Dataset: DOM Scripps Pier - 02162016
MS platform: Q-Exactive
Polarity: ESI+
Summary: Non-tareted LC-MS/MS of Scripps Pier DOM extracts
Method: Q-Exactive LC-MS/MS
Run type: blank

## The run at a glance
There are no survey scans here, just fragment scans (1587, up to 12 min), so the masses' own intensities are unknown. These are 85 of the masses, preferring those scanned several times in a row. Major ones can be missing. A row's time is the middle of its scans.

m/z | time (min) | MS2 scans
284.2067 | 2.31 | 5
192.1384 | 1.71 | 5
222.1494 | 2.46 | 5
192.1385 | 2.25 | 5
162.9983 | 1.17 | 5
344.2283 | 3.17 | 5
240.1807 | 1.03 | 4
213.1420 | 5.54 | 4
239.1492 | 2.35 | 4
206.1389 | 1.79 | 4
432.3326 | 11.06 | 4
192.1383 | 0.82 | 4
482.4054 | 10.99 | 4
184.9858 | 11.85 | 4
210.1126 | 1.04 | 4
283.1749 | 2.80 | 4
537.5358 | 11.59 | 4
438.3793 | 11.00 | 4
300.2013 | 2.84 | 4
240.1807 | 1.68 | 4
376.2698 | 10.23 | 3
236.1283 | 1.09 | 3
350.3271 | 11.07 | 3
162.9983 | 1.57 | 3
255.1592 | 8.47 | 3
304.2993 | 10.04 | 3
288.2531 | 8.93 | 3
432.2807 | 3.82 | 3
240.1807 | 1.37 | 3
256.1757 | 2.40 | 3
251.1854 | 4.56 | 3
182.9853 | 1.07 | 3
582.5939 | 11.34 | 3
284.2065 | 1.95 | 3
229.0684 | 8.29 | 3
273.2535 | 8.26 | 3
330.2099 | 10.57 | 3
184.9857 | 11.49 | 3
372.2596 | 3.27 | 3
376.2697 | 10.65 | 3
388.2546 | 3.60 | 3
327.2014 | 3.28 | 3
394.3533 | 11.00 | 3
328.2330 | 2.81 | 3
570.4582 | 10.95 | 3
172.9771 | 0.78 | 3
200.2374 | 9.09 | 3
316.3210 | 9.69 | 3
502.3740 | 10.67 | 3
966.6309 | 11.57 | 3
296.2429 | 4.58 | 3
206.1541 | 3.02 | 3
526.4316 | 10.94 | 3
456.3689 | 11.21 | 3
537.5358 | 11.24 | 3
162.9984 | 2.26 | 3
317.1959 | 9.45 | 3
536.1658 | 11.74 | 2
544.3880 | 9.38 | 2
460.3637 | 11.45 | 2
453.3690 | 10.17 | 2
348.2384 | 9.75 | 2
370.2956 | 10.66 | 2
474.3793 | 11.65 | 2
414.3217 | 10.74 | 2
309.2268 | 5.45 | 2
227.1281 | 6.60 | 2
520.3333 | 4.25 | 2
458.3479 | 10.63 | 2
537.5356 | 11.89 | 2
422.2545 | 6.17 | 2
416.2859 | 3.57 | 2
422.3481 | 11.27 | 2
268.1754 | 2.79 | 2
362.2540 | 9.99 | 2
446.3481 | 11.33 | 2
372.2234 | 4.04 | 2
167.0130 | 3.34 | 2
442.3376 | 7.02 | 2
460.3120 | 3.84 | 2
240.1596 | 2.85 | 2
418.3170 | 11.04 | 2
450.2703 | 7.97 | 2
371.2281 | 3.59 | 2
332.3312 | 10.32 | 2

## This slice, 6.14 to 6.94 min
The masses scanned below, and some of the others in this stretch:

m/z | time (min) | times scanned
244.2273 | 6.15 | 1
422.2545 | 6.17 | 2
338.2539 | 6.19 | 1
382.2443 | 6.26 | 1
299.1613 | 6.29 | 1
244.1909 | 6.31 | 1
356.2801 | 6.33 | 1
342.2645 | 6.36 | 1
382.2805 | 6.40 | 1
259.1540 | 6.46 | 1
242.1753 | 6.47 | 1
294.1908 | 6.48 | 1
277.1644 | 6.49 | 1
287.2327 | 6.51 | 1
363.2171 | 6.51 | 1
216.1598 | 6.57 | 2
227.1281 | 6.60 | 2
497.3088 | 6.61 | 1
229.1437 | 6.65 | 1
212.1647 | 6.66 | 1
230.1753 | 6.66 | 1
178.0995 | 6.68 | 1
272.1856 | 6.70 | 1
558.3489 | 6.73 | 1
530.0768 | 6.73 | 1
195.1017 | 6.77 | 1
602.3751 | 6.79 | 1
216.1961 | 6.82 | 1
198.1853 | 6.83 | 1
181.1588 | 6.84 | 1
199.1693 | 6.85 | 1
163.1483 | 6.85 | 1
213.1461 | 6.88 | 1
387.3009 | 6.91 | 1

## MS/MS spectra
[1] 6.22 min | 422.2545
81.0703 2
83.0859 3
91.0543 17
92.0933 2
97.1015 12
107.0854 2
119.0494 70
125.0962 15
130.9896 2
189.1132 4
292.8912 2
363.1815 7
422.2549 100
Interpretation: Ion formula C23H36NO6+; adduct and structure open.
Annotated peaks: m/z 83.0859 C6H11+; m/z 91.0543 C7H7+; m/z 97.1015 C7H13+; m/z 119.0494 C8H7O+; m/z 125.0962 C8H13O+; m/z 189.1132 C9H17O4+; m/z 363.1815 C20H27O6+ (loss of C3H9N); m/z 422.2549 C23H36NO6+ (precursor)

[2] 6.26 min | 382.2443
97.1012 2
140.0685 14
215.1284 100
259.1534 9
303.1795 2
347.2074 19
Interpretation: C17H36NO8+; most likely C17H32O8 as [M+NH4]+. No structure assigned. Much of the strong signal is not assigned to this ion.

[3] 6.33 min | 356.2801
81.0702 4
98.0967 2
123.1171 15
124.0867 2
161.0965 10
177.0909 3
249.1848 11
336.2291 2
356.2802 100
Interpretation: Candidate ion formulas, none certain: C20H38NO4+, score 0.61. Under C20H38NO4+: assigned product ions: 177.0909 C11H13O2+, 161.0965 C11H13O+, 123.1171 C9H15+, 98.0967 C6H12N+, 81.0702 C6H9+.

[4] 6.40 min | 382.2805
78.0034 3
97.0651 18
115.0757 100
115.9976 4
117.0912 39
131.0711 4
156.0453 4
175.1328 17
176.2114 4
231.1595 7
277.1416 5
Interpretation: C18H40NO7+; most likely C18H36O7 as [M+NH4]+. No structure assigned.
Annotated peaks: m/z 97.0651 C6H9O+; m/z 115.0757 C6H11O2+; m/z 117.0912 C6H13O2+; m/z 175.1328 C9H19O3+
Candidates for C18H36O7 [M+NH4]+, with the chance of each: CC(O)COC(C)COC(C)COC(C)COC(C)COCC1CO1 (in silico) (7%); CC(O)COC(C)COCC(C)OCC(C)OCC1COC(C)(C)O1 (4%); CC(=O)COCC(C)OCC(C)OCC(C)OCC(C)OCC(C)O (in silico) (3%); not listed (86%)

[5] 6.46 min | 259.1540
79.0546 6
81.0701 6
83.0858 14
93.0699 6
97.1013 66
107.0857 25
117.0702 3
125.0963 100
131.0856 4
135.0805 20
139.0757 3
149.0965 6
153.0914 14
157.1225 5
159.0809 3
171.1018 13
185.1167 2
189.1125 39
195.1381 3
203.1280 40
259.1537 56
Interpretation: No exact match. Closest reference: Diethyl 2-methyl-3-oxosuccinate, CCOC(=O)C(=O)C(C)C(=O)OCC ([M+H]+ 203.0914), shifted by +56.0626 (+C4H8). Ion C13H23O5+, neutral C13H22O5. The link is tentative.
Annotated peaks: m/z 79.0546 C6H7+; m/z 81.0701 C6H9+; m/z 83.0858 C6H11+; m/z 93.0699 C7H9+; m/z 97.1013 C7H13+; m/z 107.0857 C8H11+; m/z 125.0963 C8H13O+; m/z 135.0805 C9H11O+; m/z 153.0914 C9H13O2+; m/z 157.1225 C9H17O2+; m/z 185.1167 C10H17O3+ (loss of C3H6O2); m/z 203.1280 C10H19O4+ (loss of C3H4O); m/z 259.1537 C13H23O5+ (precursor)

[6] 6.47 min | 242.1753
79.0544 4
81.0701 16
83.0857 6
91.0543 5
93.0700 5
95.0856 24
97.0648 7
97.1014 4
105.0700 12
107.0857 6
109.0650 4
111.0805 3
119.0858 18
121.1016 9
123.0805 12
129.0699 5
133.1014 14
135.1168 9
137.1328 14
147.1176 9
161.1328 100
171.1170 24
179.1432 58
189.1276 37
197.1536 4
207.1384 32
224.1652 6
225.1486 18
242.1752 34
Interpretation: Ion formula C13H24NO3+; adduct and structure open.
Annotated peaks: m/z 81.0701 C6H9+; m/z 83.0857 C6H11+; m/z 91.0543 C7H7+; m/z 93.0700 C7H9+; m/z 95.0856 C7H11+; m/z 97.0648 C6H9O+; m/z 97.1014 C7H13+; m/z 105.0700 C8H9+; m/z 107.0857 C8H11+; m/z 109.0650 C7H9O+; m/z 119.0858 C9H11+; m/z 121.1016 C9H13+; m/z 123.0805 C8H11O+; m/z 129.0699 C10H9+; m/z 133.1014 C10H13+; m/z 135.1168 C10H15+; m/z 137.1328 C10H17+; m/z 147.1176 C11H15+; m/z 161.1328 C12H17+; m/z 171.1170 C13H15+; m/z 179.1432 C12H19O+ (loss of CH5NO2); m/z 189.1276 C13H17O+ (loss of 2 H2O + NH3); m/z 207.1384 C13H19O2+ (loss of H2O + NH3); m/z 224.1652 C13H22NO2+ (loss of H2O); m/z 225.1486 C13H21O3+ (loss of NH3); m/z 242.1752 C13H24NO3+ (precursor)

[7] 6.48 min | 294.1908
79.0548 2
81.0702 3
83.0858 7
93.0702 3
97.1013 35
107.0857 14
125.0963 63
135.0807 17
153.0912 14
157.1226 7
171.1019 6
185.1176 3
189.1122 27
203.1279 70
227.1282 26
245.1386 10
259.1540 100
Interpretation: C13H28NO6+; most likely C13H24O6 as [M+NH4]+. No structure assigned.
Annotated peaks: m/z 83.0858 C6H11+; m/z 97.1013 C7H13+; m/z 107.0857 C8H11+; m/z 125.0963 C8H13O+; m/z 135.0807 C9H11O+; m/z 153.0912 C9H13O2+; m/z 157.1226 C9H17O2+; m/z 189.1122 C9H17O4+; m/z 203.1279 C10H19O4+ (loss of C3H9NO2); m/z 227.1282 C12H19O4+; m/z 245.1386 C12H21O5+; m/z 259.1540 C13H23O5+ (loss of H2O + NH3)
Candidates for C13H24O6 [M+NH4]+, with the chance of each: 9-O-(2,3-dihydroxypropyl) 1-O-methyl nonanedioate, COC(=O)CCCCCCCC(=O)OCC(O)CO (in silico) (9%); COC(=O)CCCCCCCC(=O)OC(CO)CO (in silico) (3%); not listed (88%)

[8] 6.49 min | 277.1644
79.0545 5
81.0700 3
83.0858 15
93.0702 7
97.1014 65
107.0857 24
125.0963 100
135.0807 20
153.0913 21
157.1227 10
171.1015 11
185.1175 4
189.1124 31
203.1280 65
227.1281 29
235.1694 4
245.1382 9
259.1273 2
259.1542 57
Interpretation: Elutes with scan 7, and together they fit one molecule, C13H24O6, as [M+NH4]+ there and [M+H]+ here. The ion is then C13H25O6+.
Annotated peaks: m/z 79.0545 C6H7+; m/z 83.0858 C6H11+; m/z 93.0702 C7H9+; m/z 97.1014 C7H13+; m/z 107.0857 C8H11+; m/z 125.0963 C8H13O+; m/z 135.0807 C9H11O+; m/z 157.1227 C9H17O2+; m/z 171.1015 C9H15O3+; m/z 189.1124 C9H17O4+ (loss of C4H8O2); m/z 203.1280 C10H19O4+ (loss of C3H6O2); m/z 227.1281 C12H19O4+; m/z 245.1382 C12H21O5+ (loss of CH4O); m/z 259.1542 C13H23O5+ (loss of H2O)
Candidates for C13H24O6 [M+H]+, with the chance of each: 9-O-(2,3-dihydroxypropyl) 1-O-methyl nonanedioate, COC(=O)CCCCCCCC(=O)OCC(O)CO (in silico) (7%); not listed (93%)

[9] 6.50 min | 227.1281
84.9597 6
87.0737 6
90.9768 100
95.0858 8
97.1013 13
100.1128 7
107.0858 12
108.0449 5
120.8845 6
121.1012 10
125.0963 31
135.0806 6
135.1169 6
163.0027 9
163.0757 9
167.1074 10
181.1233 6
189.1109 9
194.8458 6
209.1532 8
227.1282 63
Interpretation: Ion formula C12H19O4+; adduct and structure open. A better scan would help confirm this.

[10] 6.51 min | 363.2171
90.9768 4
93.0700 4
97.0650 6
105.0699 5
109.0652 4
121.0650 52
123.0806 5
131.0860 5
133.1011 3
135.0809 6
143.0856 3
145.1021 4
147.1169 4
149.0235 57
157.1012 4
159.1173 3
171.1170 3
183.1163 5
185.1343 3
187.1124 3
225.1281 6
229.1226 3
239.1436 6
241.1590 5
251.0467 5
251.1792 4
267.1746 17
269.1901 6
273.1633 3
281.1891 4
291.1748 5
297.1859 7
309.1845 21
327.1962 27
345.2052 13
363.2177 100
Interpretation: Hydrocortisone, CC12CCC(=O)C=C1CCC1C2C(O)CC2(C)C1CCC2(O)C(=O)CO or a close isomer (C21H30O5, [M+H]+).
Annotated peaks: m/z 93.0700 C7H9+; m/z 97.0650 C6H9O+; m/z 105.0699 C8H9+; m/z 109.0652 C7H9O+; m/z 121.0650 C8H9O+; m/z 123.0806 C8H11O+; m/z 131.0860 C10H11+; m/z 133.1011 C10H13+; m/z 135.0809 C9H11O+; m/z 143.0856 C11H11+; m/z 145.1021 C11H13+; m/z 147.1169 C11H15+; m/z 149.0235 C8H5O3+; m/z 157.1012 C12H13+; m/z 159.1173 C12H15+; m/z 171.1170 C13H15+; m/z 183.1163 C14H15+; m/z 187.1124 C13H15O+; m/z 229.1226 C15H17O2+; m/z 241.1590 C17H21O+; m/z 251.1792 C19H23+; m/z 267.1746 C19H23O+; m/z 269.1901 C19H25O+ (loss of C2H6O4); m/z 273.1633 C21H21+; m/z 291.1748 C21H23O+; m/z 297.1859 C20H25O2+; m/z 309.1845 C21H25O2+ (loss of 3 H2O); m/z 327.1962 C21H27O3+ (loss of 2 H2O); m/z 363.2177 C21H31O5+ (precursor)
Candidates for C21H30O5 [M+H]+, with the chance of each: Hydrocortisone, CC12CCC(=O)C=C1CCC1C2C(O)CC2(C)C1CCC2(O)C(=O)CO (41%); CC12CCC(=O)C=C1CCC1C2C(O)CC2(C)C1CCC21OC1(O)CO (10%); CC1CC(=O)C=C2CCC3C(C(O)CC4(C)C3CCC4(O)C(=O)CO)C21 (9%); CC12CCC(=O)C=C1CCC1C2C(O)CC2(O)C1CCC2(C)C(=O)CO (6%); 18-hydroxycorticosterone, CC12CCC(=O)C=C1CCC1C2C(O)CC2(CO)C(C(=O)CO)CCC12 (5%); not listed (29%)

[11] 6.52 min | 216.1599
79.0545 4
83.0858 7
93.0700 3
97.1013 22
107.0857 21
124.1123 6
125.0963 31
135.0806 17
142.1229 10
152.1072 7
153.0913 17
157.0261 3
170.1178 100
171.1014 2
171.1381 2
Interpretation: C11H22NO3+; most likely C11H21NO3 as [M+H]+. No structure assigned. Class: Fatty Acyls.
Annotated peaks: m/z 79.0545 C6H7+; m/z 83.0858 C6H11+; m/z 97.1013 C7H13+; m/z 107.0857 C8H11+; m/z 124.1123 C8H14N+ (loss of C3H8O3); m/z 125.0963 C8H13O+ (loss of C3H9NO2); m/z 135.0806 C9H11O+; m/z 142.1229 C8H16NO+ (loss of C3H6O2); m/z 152.1072 C9H14NO+; m/z 153.0913 C9H13O2+; m/z 170.1178 C9H16NO2+ (loss of C2H6O)
Candidates for C11H21NO3 [M+H]+, with the chance of each: ethyl 9-amino-9-oxononanoate, CCOC(=O)CCCCCCCC(N)=O (24%); not listed (76%)

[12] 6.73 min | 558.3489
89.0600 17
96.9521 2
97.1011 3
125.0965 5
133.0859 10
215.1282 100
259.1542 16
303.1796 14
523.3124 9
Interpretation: C25H52NO12+; most likely C25H48O12 as [M+NH4]+. No structure assigned.
Annotated peaks: m/z 89.0600 C4H9O2+; m/z 125.0965 C8H13O+; m/z 133.0859 C6H13O3+; m/z 215.1282 C11H19O4+; m/z 259.1542 C13H23O5+; m/z 303.1796 C15H27O6+; m/z 523.3124 C25H47O11+ (loss of H2O + NH3)
Candidates for C25H48O12 [M+NH4]+, with the chance of each: O=C(O)CCCCCCCC(=O)OCCOCCOCCOCCOCCOCCOCCOCCO (in silico) (13%); O=C(CCCCCCCC(=O)OCCOCCOCCOCCO)OCCOCCOCCOCCO (in silico) (9%); not listed (78%)

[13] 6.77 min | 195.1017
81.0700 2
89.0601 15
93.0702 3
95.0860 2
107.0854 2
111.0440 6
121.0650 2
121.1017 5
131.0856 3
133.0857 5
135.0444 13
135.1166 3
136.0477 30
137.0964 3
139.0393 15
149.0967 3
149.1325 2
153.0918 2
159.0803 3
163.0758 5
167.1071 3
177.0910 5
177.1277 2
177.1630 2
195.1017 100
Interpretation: C11H15O3+; most likely C11H14O3 as [M+H]+. No structure assigned.
Annotated peaks: m/z 81.0700 C6H9+; m/z 93.0702 C7H9+; m/z 95.0860 C7H11+; m/z 107.0854 C8H11+ (loss of C3H4O3); m/z 111.0440 C6H7O2+ (loss of C5H8O); m/z 121.0650 C8H9O+ (loss of C3H6O2); m/z 121.1017 C9H13+ (loss of C2H2O3); m/z 131.0856 C10H11+ (loss of CH2O2 + H2O); m/z 135.0444 C8H7O2+ (loss of C3H8O); m/z 137.0964 C9H13O+ (loss of C2H2O2); m/z 139.0393 C7H7O3+ (loss of C4H8); m/z 149.0967 C10H13O+ (loss of CH2O2); m/z 153.0918 C9H13O2+ (loss of C2H2O); m/z 159.0803 C11H11O+ (loss of 2 H2O); m/z 163.0758 C10H11O2+ (loss of CH4O); m/z 167.1071 C10H15O2+ (loss of CO); m/z 177.0910 C11H13O2+ (loss of H2O); m/z 195.1017 C11H15O3+ (precursor)
Candidates for C11H14O3 [M+H]+, with the chance of each: CC(C)=CCC1=CC(O)C2OC2C1=O (in silico) (6%); 2,6-dimethyl-10-oxatricyclo[5.2.1.02,6]decane-3,5-dione, CC12C(=O)CC(=O)C1(C)C1CCC2O1 (3%); 2,2-dimethyl-3,4-dihydrochromene-6,7-diol, CC1(C)CCc2cc(O)c(O)cc2O1 (3%); not listed (88%)

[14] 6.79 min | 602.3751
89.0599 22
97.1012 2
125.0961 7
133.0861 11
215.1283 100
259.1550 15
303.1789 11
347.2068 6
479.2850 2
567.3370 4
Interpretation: C27H56NO13+; most likely C27H52O13 as [M+NH4]+. No structure assigned.
Annotated peaks: m/z 89.0599 C4H9O2+; m/z 125.0961 C8H13O+; m/z 133.0861 C6H13O3+; m/z 215.1283 C11H19O4+; m/z 259.1550 C13H23O5+
Candidates for C27H52O13 [M+NH4]+, with the chance of each: O=C(O)CCCCCCCC(=O)OCCOCCOCCOCCOCCOCCOCCOCCOCCO (in silico) (15%); O=C(CCCCCCCC(=O)OCCOCCOCCOCCOCCO)OCCOCCOCCOCCO (in silico) (7%); not listed (78%)

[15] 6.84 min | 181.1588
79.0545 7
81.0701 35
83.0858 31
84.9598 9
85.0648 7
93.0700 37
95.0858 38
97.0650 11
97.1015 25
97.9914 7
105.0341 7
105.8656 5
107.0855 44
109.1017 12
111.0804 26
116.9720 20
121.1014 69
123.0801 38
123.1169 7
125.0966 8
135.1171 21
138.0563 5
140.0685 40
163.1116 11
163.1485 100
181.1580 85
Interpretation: Ion formula C12H21O+; adduct and structure open.
Annotated peaks: m/z 79.0545 C6H7+; m/z 81.0701 C6H9+; m/z 83.0858 C6H11+ (loss of C6H10O); m/z 85.0648 C5H9O+ (loss of C7H12); m/z 93.0700 C7H9+ (loss of C5H12O); m/z 95.0858 C7H11+ (loss of C5H10O); m/z 97.0650 C6H9O+ (loss of C6H12); m/z 97.1015 C7H13+ (loss of C5H8O); m/z 107.0855 C8H11+ (loss of C4H10O); m/z 109.1017 C8H13+ (loss of C4H8O); m/z 111.0804 C7H11O+ (loss of C5H10); m/z 121.1014 C9H13+ (loss of C3H8O); m/z 123.0801 C8H11O+ (loss of C4H10); m/z 123.1169 C9H15+ (loss of C3H6O); m/z 125.0966 C8H13O+ (loss of C4H8); m/z 135.1171 C10H15+ (loss of C2H6O); m/z 163.1485 C12H19+ (loss of H2O); m/z 181.1580 C12H21O+ (precursor)

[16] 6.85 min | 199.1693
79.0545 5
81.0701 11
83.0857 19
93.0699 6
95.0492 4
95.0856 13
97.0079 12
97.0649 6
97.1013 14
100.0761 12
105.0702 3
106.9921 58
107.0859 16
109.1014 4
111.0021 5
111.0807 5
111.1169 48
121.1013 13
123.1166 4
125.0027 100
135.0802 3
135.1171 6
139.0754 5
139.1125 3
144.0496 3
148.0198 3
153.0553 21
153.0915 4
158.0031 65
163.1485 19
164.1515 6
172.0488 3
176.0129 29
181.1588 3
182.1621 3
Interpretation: Ion formula C12H23O2+; adduct and structure open. Much of the strong signal is not assigned to this ion.

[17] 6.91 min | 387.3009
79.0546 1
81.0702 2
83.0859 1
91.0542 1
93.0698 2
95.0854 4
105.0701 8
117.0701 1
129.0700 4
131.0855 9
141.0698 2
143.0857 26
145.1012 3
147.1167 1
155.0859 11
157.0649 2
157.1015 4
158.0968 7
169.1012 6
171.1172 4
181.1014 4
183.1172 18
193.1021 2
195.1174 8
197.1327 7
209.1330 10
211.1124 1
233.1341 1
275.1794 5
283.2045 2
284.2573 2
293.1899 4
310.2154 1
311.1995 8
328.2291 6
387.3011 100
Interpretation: Best ion formula, uncertain: C24H39N2O2+.
Annotated peaks: m/z 79.0546 C6H7+; m/z 81.0702 C6H9+; m/z 83.0859 C6H11+; m/z 91.0542 C7H7+; m/z 93.0698 C7H9+; m/z 95.0854 C7H11+; m/z 105.0701 C8H9+; m/z 117.0701 C9H9+; m/z 129.0700 C10H9+; m/z 131.0855 C10H11+; m/z 141.0698 C11H9+; m/z 143.0857 C11H11+; m/z 145.1012 C11H13+; m/z 147.1167 C11H15+; m/z 155.0859 C12H11+; m/z 157.0649 C11H9O+; m/z 157.1015 C12H13+; m/z 158.0968 C11H12N+; m/z 169.1012 C13H13+; m/z 171.1172 C13H15+; m/z 181.1014 C14H13+; m/z 183.1172 C14H15+; m/z 193.1021 C15H13+; m/z 195.1174 C15H15+; m/z 197.1327 C15H17+; m/z 209.1330 C16H17+; m/z 211.1124 C15H15O+; m/z 328.2291 C21H30NO2+ (loss of C3H9N); m/z 387.3011 C24H39N2O2+ (precursor)

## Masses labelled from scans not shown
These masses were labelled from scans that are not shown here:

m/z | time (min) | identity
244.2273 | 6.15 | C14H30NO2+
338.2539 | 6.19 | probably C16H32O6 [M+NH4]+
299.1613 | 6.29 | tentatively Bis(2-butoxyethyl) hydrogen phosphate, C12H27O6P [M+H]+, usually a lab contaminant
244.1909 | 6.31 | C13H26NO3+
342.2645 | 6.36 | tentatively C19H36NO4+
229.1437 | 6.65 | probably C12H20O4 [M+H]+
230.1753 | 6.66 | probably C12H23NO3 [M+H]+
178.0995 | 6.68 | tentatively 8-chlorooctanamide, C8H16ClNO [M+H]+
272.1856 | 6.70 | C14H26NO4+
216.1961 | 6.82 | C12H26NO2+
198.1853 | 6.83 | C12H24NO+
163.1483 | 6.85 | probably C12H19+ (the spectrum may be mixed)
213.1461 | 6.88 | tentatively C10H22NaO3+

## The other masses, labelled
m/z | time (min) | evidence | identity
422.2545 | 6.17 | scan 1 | C23H36NO6+
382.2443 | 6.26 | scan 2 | probably C17H32O8 [M+NH4]+ (the spectrum may be mixed)
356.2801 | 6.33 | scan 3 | not assigned
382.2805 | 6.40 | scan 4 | probably C18H36O7 [M+NH4]+
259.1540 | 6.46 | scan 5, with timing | probably [M+H-H2O]+ of the molecule that gives 277.1644 (C13H24O6)
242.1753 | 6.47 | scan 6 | C13H24NO3+
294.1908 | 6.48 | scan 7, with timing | probably [M+NH4]+ of the molecule that gives 277.1644 (C13H24O6)
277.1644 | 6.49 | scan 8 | probably C13H24O6 [M+H]+
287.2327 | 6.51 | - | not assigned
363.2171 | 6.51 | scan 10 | Hydrocortisone or an isomer, C21H30O5 [M+H]+
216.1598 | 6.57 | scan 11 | probably C11H21NO3 [M+H]+
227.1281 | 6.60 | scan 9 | probably C12H19O4+
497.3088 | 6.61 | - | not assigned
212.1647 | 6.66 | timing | probably [M+H-H2O]+ of the molecule that gives 230.1753 (C12H23NO3)
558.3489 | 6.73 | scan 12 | probably C25H48O12 [M+NH4]+
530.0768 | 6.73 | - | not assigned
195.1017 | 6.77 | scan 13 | probably C11H14O3 [M+H]+
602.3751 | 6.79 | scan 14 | probably C27H52O13 [M+NH4]+
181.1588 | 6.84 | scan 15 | C12H21O+
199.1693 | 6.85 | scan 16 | probably C12H23O2+ (the spectrum may be mixed)
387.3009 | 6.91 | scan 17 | tentatively C24H39N2O2+

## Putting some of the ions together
- At 6.49 min, 3 masses probably come from one molecule, C13H24O6: 277.1644 [M+H]+, 294.1908 [M+NH4]+ and 259.1540 [M+H-H2O]+.
- At 6.66 min, 2 masses probably come from one molecule, C12H23NO3: 230.1753 [M+H]+ and 212.1647 [M+H-H2O]+.